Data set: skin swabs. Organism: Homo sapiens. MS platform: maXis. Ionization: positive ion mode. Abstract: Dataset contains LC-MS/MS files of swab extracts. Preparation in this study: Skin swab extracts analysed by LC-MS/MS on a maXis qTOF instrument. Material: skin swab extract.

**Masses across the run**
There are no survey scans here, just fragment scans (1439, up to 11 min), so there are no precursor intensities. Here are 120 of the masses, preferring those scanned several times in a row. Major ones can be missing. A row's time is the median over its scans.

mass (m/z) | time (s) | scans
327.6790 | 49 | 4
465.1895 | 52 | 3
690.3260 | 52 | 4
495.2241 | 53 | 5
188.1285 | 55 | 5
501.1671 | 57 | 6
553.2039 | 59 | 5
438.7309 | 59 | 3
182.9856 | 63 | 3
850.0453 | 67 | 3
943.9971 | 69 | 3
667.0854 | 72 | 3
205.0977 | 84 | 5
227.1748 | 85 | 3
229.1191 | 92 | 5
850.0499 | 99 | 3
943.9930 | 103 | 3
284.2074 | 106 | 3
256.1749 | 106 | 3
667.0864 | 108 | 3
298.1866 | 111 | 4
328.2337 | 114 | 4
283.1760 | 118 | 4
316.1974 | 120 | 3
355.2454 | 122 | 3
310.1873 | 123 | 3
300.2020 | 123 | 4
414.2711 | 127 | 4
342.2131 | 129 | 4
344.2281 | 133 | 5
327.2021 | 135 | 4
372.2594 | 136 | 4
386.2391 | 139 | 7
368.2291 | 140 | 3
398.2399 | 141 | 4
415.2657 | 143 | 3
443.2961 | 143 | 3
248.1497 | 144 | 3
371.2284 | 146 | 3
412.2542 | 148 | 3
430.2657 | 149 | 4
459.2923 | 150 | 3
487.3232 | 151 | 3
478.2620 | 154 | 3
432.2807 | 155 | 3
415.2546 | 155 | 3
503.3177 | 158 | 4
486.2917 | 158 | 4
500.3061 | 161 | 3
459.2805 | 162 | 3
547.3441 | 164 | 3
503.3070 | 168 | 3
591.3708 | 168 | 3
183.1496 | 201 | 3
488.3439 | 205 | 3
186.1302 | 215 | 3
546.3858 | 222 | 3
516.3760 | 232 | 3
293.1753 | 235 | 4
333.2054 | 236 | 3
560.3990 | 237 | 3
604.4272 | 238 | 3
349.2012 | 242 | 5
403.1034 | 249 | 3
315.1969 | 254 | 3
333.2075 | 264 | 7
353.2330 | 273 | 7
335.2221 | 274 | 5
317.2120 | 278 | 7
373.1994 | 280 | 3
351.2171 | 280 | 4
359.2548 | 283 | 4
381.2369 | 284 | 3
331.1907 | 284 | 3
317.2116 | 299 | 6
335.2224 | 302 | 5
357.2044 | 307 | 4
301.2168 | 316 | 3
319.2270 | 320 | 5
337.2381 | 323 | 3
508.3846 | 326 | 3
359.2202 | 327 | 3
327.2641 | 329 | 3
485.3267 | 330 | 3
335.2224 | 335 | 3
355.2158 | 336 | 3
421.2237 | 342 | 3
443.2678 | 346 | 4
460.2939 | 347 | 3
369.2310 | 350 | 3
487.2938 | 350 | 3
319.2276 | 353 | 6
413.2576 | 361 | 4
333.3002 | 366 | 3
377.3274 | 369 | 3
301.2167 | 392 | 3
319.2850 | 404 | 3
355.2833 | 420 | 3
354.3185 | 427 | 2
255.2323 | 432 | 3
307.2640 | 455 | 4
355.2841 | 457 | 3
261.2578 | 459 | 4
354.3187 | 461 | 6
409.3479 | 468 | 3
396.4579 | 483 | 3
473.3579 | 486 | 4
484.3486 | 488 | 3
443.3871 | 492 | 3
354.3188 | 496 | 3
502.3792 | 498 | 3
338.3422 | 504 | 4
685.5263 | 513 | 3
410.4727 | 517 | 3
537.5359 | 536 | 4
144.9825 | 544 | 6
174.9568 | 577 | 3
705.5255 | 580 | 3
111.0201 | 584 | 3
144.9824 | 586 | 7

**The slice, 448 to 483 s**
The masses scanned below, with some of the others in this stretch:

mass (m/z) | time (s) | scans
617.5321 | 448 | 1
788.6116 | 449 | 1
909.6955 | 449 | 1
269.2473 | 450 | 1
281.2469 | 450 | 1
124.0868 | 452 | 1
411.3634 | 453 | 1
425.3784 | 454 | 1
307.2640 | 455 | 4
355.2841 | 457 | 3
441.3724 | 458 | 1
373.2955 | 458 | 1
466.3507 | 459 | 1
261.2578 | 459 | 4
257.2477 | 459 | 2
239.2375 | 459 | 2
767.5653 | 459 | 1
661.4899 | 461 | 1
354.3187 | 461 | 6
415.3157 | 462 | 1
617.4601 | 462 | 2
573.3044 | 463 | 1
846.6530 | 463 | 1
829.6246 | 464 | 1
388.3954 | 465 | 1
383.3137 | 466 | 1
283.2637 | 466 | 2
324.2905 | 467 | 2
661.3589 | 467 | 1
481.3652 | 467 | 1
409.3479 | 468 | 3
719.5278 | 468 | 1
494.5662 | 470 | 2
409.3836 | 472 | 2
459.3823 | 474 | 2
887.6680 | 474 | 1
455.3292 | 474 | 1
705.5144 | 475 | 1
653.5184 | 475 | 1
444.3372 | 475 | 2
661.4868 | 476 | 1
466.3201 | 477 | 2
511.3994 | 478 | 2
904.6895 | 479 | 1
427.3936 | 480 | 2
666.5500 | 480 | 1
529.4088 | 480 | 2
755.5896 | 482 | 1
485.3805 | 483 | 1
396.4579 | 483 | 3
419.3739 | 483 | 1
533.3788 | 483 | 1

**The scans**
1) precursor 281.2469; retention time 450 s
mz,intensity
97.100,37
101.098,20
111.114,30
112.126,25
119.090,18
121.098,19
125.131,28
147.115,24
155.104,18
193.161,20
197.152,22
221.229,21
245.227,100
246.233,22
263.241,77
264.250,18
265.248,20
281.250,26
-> Ion C18H33O2+, likely [M+H]+ of C18H32O2; structure open.

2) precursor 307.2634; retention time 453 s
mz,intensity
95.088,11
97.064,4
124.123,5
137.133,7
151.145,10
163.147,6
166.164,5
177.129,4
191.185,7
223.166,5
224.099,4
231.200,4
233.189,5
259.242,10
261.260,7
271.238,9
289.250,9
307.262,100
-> Ion formula C20H35O2+; adduct and structure open.

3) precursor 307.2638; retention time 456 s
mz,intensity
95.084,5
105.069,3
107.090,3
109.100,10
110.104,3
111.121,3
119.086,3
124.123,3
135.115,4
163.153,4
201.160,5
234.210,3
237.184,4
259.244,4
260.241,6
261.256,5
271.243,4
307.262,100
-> Ion formula probably C20H35O2+.

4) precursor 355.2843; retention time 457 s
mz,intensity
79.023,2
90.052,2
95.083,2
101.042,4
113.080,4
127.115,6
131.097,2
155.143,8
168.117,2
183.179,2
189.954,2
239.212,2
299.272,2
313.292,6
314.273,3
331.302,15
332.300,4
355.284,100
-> Ion formula C21H39O4+; adduct and structure open. This ion alone may not settle the call.

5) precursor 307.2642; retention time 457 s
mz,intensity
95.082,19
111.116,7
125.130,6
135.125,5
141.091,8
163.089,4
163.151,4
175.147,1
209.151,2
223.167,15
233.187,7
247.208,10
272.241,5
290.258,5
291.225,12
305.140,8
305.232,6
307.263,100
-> Ion formula C20H35O2+; adduct and structure open. A better scan would help confirm this.

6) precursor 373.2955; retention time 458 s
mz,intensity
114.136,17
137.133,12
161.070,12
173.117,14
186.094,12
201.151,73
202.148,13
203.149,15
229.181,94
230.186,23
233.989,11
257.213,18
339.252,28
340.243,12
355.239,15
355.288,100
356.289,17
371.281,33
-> Ion formula probably C21H41O5+.
Annotated peaks: 137.133 = C10H17+; 173.117 = C9H17O3+; 229.181 = C13H25O3+ (C8H16O2 lost); 257.213 = C15H29O3+ (C6H12O2 lost); 339.252 = C20H35O4+; 355.288 = C21H39O4+ (H2O lost)

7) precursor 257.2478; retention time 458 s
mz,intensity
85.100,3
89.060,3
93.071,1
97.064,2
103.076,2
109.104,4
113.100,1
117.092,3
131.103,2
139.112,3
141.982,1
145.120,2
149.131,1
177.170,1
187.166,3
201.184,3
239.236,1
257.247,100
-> Ion formula C16H33O2+; adduct and structure open.
Annotated peaks: 85.100 = C6H13+ (C10H20O2 lost); 93.071 = C7H9+; 97.064 = C6H9O+; 103.076 = C5H11O2+ (C11H22 lost); 117.092 = C6H13O2+ (C10H20 lost); 139.112 = C9H15O+; 201.184 = C12H25O2+ (C4H8 lost); 239.236 = C16H31O+ (H2O lost); 257.247 = C16H33O2+ precursor
Ranked candidates for C16H32O2 [M+H]+: Methyl pentadecanoate, CCCCCCCCCCCCCCC(=O)OC, p=24%; Butyl laurate, CCCCCCCCCCCC(=O)OCCCC, p=4%; Palmitic acid, CCCCCCCCCCCCCCCC(=O)O, p=4%; 9,13-dimethyltetradecanoic acid, CC(C)CCCC(C)CCCCCCCC(=O)O, p=3%; something else, p=65%

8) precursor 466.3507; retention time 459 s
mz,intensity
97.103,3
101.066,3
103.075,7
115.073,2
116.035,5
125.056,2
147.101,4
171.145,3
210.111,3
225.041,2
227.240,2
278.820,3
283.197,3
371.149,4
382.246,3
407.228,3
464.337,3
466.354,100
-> Ion formula probably C25H49NNaO5+. This ion alone may not settle the call.

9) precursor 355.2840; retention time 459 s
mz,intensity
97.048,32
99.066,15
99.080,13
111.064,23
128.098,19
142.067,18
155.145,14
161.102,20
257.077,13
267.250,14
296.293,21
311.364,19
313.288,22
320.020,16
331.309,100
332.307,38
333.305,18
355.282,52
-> Ion formula C21H39O4+; adduct and structure open. This ion alone may not settle the call.

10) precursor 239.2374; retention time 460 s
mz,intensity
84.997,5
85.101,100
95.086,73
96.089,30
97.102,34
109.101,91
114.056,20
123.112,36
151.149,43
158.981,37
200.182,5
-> Tentatively the lipid FOH 16:2 (C16H30O, [M+H]+).
Annotated peaks: 85.101 = C6H13+ (C10H18O lost); 95.086 = C7H11+ (C9H20O lost); 97.102 = C7H13+ (C9H18O lost); 109.101 = C8H13+ (C8H18O lost); 151.149 = C11H19+ (C5H12O lost)

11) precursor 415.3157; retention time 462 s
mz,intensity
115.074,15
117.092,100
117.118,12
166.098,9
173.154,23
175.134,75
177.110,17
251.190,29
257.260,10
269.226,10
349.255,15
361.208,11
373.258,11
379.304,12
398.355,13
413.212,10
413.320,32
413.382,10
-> Ion formula probably C27H43O3+. A better scan would help confirm this.
Annotated peaks: 115.074 = C6H11O2+; 117.092 = C6H13O2+; 173.154 = C10H21O2+; 175.134 = C9H19O3+; 269.226 = C20H29+ (C7H14O3 lost); 349.255 = C25H33O+

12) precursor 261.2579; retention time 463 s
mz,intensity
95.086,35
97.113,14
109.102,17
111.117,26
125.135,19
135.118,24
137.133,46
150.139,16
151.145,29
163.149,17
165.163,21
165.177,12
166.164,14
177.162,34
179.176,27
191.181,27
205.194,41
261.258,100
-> Ion formula probably C19H33+.
Annotated peaks: 95.086 = C7H11+ (C12H22 lost); 109.102 = C8H13+ (C11H20 lost); 111.117 = C8H15+ (C11H18 lost); 135.118 = C10H15+ (C9H18 lost); 137.133 = C10H17+ (C9H16 lost); 163.149 = C12H19+ (C7H14 lost); 165.163 = C12H21+ (C7H12 lost); 177.162 = C13H21+ (C6H12 lost); 191.181 = C14H23+ (C5H10 lost); 205.194 = C15H25+ (C4H8 lost); 261.258 = C19H33+ precursor

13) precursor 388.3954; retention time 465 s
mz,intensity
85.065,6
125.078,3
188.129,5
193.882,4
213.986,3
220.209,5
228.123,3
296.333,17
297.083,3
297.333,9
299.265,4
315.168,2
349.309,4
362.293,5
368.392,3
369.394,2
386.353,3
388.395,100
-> [M]+ of C27H50N; probably N-Benzyldimethylstearyl ammonium, CCCCCCCCCCCCCCCCCC[N+](C)(C)Cc1ccccc1 or a near isomer.

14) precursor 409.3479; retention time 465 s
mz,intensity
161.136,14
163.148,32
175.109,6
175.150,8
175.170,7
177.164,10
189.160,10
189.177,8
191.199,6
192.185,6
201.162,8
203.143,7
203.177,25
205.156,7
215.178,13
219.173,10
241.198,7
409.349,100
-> Ion formula probably C29H45O+. A better scan would help confirm this.

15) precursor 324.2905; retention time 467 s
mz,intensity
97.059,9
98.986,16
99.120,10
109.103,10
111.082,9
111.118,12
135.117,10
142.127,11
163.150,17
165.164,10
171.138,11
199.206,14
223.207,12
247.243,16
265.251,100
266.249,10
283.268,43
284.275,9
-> Ion formula probably C20H38NO2+.
Annotated peaks: 111.082 = C7H11O+; 111.118 = C8H15+; 135.117 = C10H15+ (C10H23NO2 lost); 165.164 = C12H21+ (C8H17NO2 lost); 171.138 = C10H19O2+ (C10H19N lost); 199.206 = C13H27O+ (C7H11NO lost); 223.207 = C15H27O+ (C5H11NO lost); 247.243 = C18H31+ (C2H7NO2 lost); 265.251 = C18H33O+ (C2H5NO lost); 266.249 = C17H32NO+ (C3H6O lost)

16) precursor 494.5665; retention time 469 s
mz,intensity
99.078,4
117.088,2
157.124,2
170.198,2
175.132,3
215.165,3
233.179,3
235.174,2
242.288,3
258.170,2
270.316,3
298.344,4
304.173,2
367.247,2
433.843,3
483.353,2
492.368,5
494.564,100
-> Ion formula probably C34H72N+.

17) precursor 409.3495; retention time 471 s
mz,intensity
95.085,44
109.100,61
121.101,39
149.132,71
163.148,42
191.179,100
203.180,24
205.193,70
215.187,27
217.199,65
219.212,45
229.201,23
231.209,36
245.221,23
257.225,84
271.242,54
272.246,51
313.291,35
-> Ion formula probably C29H45O+. A better scan would help confirm this.
Annotated peaks: 95.085 = C7H11+; 109.100 = C8H13+; 121.101 = C9H13+; 149.132 = C11H17+; 163.148 = C12H19+; 191.179 = C14H23+; 203.180 = C15H23+; 205.193 = C15H25+; 219.212 = C16H27+ (C13H18O lost); 231.209 = C17H27+ (C12H18O lost); 257.225 = C19H29+ (C10H16O lost); 271.242 = C20H31+ (C9H14O lost); 313.291 = C23H37+ (C6H8O lost)

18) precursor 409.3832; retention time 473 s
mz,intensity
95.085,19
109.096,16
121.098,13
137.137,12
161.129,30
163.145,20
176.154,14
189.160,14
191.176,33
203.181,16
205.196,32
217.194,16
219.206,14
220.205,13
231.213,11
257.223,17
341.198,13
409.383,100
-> Ion formula probably C30H49+.

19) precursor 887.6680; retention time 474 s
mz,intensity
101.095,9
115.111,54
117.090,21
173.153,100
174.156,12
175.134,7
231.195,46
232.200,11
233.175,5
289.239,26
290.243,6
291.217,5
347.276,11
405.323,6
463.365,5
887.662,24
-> Ion formula probably C46H95O15+.
Annotated peaks: 101.095 = C6H13O+; 115.111 = C7H15O+; 117.090 = C6H13O2+; 173.153 = C10H21O2+; 175.134 = C9H19O3+; 231.195 = C13H27O3+; 233.175 = C12H25O4+; 289.239 = C16H33O4+; 291.217 = C15H31O5+; 405.323 = C22H45O6+; 463.365 = C25H51O7+; 887.662 = C46H95O15+ precursor
Ranked candidates for C46H94O15 [M+H]+: CCCCOCC(C)OCC(C)OCC(C)OCC(C)OCC(C)OCC(C)OCC(C)OCC(C)OCC(C)OCC(C)OCC(C)OCC(C)OCC(C)OCC(C)O, p=37%; CCCCOC(C)COC(C)COC(C)COC(C)COC(C)COC(C)COC(C)COC(C)COC(C)COC(C)COC(C)COC(C)COC(C)COC(C)CO, p=14%; something else, p=49%

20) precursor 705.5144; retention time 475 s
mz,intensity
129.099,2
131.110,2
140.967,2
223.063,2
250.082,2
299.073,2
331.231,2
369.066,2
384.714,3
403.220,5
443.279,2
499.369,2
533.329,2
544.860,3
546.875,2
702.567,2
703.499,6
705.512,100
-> Ion formula probably C36H74NaO11+. This ion alone may not settle the call.

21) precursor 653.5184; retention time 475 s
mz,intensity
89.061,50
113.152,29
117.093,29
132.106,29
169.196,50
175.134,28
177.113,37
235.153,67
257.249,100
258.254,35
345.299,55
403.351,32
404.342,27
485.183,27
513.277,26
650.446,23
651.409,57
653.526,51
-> Fragments with one fitting formula: 169.196 C12H25+, 117.093 C6H13O2+, 89.061 C4H9O2+.

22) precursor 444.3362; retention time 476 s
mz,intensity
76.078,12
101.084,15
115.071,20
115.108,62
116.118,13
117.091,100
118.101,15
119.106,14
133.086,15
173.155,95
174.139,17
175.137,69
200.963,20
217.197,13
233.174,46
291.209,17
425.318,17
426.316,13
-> Fragments with one fitting formula: 119.106 C6H15O2+, 116.118 C5H14N3+.

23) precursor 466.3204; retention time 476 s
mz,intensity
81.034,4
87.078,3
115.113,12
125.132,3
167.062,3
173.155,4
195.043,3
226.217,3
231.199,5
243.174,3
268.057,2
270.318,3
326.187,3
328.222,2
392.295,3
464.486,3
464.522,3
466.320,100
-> Fragments with one fitting formula: 173.155 C10H21O2+, 125.132 C9H17+.

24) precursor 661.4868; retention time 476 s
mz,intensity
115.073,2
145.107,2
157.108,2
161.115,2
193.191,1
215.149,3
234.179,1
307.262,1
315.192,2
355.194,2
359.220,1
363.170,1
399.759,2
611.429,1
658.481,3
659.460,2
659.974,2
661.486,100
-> Ion formula probably C34H70NaO10+. This ion alone may not settle the call.

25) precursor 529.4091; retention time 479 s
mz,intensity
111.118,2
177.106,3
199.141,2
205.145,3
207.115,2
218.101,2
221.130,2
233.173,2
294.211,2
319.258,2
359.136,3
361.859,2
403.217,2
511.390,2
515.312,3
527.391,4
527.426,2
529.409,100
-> Ion formula probably C28H58NaO7+. This ion alone may not settle the call.

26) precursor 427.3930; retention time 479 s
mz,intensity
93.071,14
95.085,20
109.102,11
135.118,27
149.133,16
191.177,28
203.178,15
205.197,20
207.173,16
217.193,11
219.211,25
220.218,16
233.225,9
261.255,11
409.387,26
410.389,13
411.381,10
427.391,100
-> Ion C30H51O+, likely [M+H]+ of C30H50O; structure open.
Annotated peaks: 93.071 = C7H9+; 95.085 = C7H11+; 109.102 = C8H13+; 135.118 = C10H15+; 149.133 = C11H17+; 191.177 = C14H23+; 203.178 = C15H23+; 205.197 = C15H25+; 207.173 = C14H23O+; 217.193 = C16H25+; 219.211 = C16H27+; 233.225 = C17H29+ (C13H22O lost); 261.255 = C19H33+ (C11H18O lost); 409.387 = C30H49+ (H2O lost); 427.391 = C30H51O+ precursor
Ranked candidates for C30H50O [M+H]+: beta-amyrin, CC1(C)CCC2(C)CCC3(C)C(=CCC4C5(C)CCC(O)C(C)(C)C5CCC43C)C2C1, p=36%; CC(C)C1=C2CCC3(C)C(CCC4C5(C)CCC(O)C(C)(C)C5CCC43C)C2(C)CC1, p=18%; Lup-12-en-3-ol, (3beta,18beta,19beta)-, CC(C)C1CCC2(C)CCC3(C)C(=CCC4C5(C)CCC(O)C(C)(C)C5CCC43C)C12, p=4%; something else, p=42%

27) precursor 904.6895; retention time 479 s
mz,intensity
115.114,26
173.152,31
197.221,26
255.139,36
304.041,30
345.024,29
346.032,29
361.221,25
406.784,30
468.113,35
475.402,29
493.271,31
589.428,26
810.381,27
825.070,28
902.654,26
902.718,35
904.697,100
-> Ion formula probably C46H98NO15+. This ion alone may not settle the call.

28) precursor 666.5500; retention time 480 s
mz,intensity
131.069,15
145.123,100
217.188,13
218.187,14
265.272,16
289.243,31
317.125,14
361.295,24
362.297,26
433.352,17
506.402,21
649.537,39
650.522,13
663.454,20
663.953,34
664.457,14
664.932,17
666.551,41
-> Ion formula probably C36H76NO9+. A better scan would help confirm this.

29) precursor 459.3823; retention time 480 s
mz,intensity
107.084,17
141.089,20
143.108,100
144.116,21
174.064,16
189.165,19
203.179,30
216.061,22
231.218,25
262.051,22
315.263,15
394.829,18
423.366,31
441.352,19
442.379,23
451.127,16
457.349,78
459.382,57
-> Ion formula probably C30H51O3+.

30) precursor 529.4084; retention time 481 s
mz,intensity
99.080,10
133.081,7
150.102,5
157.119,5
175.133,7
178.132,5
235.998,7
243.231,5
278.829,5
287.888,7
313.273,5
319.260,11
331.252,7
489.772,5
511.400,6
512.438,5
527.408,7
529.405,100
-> Ion formula C28H58NaO7+; adduct and structure open. This ion alone may not settle the call.

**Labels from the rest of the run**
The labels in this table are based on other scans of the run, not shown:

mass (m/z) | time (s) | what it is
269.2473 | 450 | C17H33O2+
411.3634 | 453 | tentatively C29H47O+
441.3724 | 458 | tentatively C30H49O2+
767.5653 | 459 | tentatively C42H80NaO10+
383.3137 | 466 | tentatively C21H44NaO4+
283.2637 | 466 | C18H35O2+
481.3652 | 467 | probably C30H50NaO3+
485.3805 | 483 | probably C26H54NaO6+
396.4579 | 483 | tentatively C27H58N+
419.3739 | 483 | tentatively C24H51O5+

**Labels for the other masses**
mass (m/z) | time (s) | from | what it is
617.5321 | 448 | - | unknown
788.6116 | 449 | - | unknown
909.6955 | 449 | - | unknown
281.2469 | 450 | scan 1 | probably C18H32O2 [M+H]+
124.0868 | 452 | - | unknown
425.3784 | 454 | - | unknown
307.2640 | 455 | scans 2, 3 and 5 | probably C20H35O2+
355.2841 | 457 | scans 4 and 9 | probably C21H39O4+
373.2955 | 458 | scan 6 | tentatively C21H41O5+
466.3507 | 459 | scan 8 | tentatively C25H49NNaO5+
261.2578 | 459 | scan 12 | tentatively C19H33+
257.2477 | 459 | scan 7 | C16H33O2+
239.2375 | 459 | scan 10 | tentatively FOH 16:2, C16H30O [M+H]+
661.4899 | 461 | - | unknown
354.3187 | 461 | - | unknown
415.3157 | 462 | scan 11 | tentatively C27H43O3+
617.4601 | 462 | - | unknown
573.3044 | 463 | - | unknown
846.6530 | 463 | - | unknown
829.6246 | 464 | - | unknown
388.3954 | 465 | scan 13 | likely N-Benzyldimethylstearyl ammonium or an isomer, C27H50N [M]+, usually a lab contaminant
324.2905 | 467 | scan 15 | tentatively C20H38NO2+
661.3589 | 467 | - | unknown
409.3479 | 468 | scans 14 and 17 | tentatively C29H45O+
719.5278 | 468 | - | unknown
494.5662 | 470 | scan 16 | tentatively C34H72N+
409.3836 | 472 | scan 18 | tentatively C30H49+
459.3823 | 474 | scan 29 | tentatively C30H51O3+
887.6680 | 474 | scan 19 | tentatively C46H95O15+
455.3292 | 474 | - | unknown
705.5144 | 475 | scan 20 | tentatively C36H74NaO11+
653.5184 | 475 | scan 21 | unknown
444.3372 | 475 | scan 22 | unknown
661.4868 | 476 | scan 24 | tentatively C34H70NaO10+
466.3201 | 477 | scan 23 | unknown
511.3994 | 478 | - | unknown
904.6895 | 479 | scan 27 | tentatively C46H98NO15+
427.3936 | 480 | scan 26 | probably C30H50O [M+H]+
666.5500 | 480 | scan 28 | tentatively C36H76NO9+
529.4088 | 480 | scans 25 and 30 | tentatively C28H58NaO7+
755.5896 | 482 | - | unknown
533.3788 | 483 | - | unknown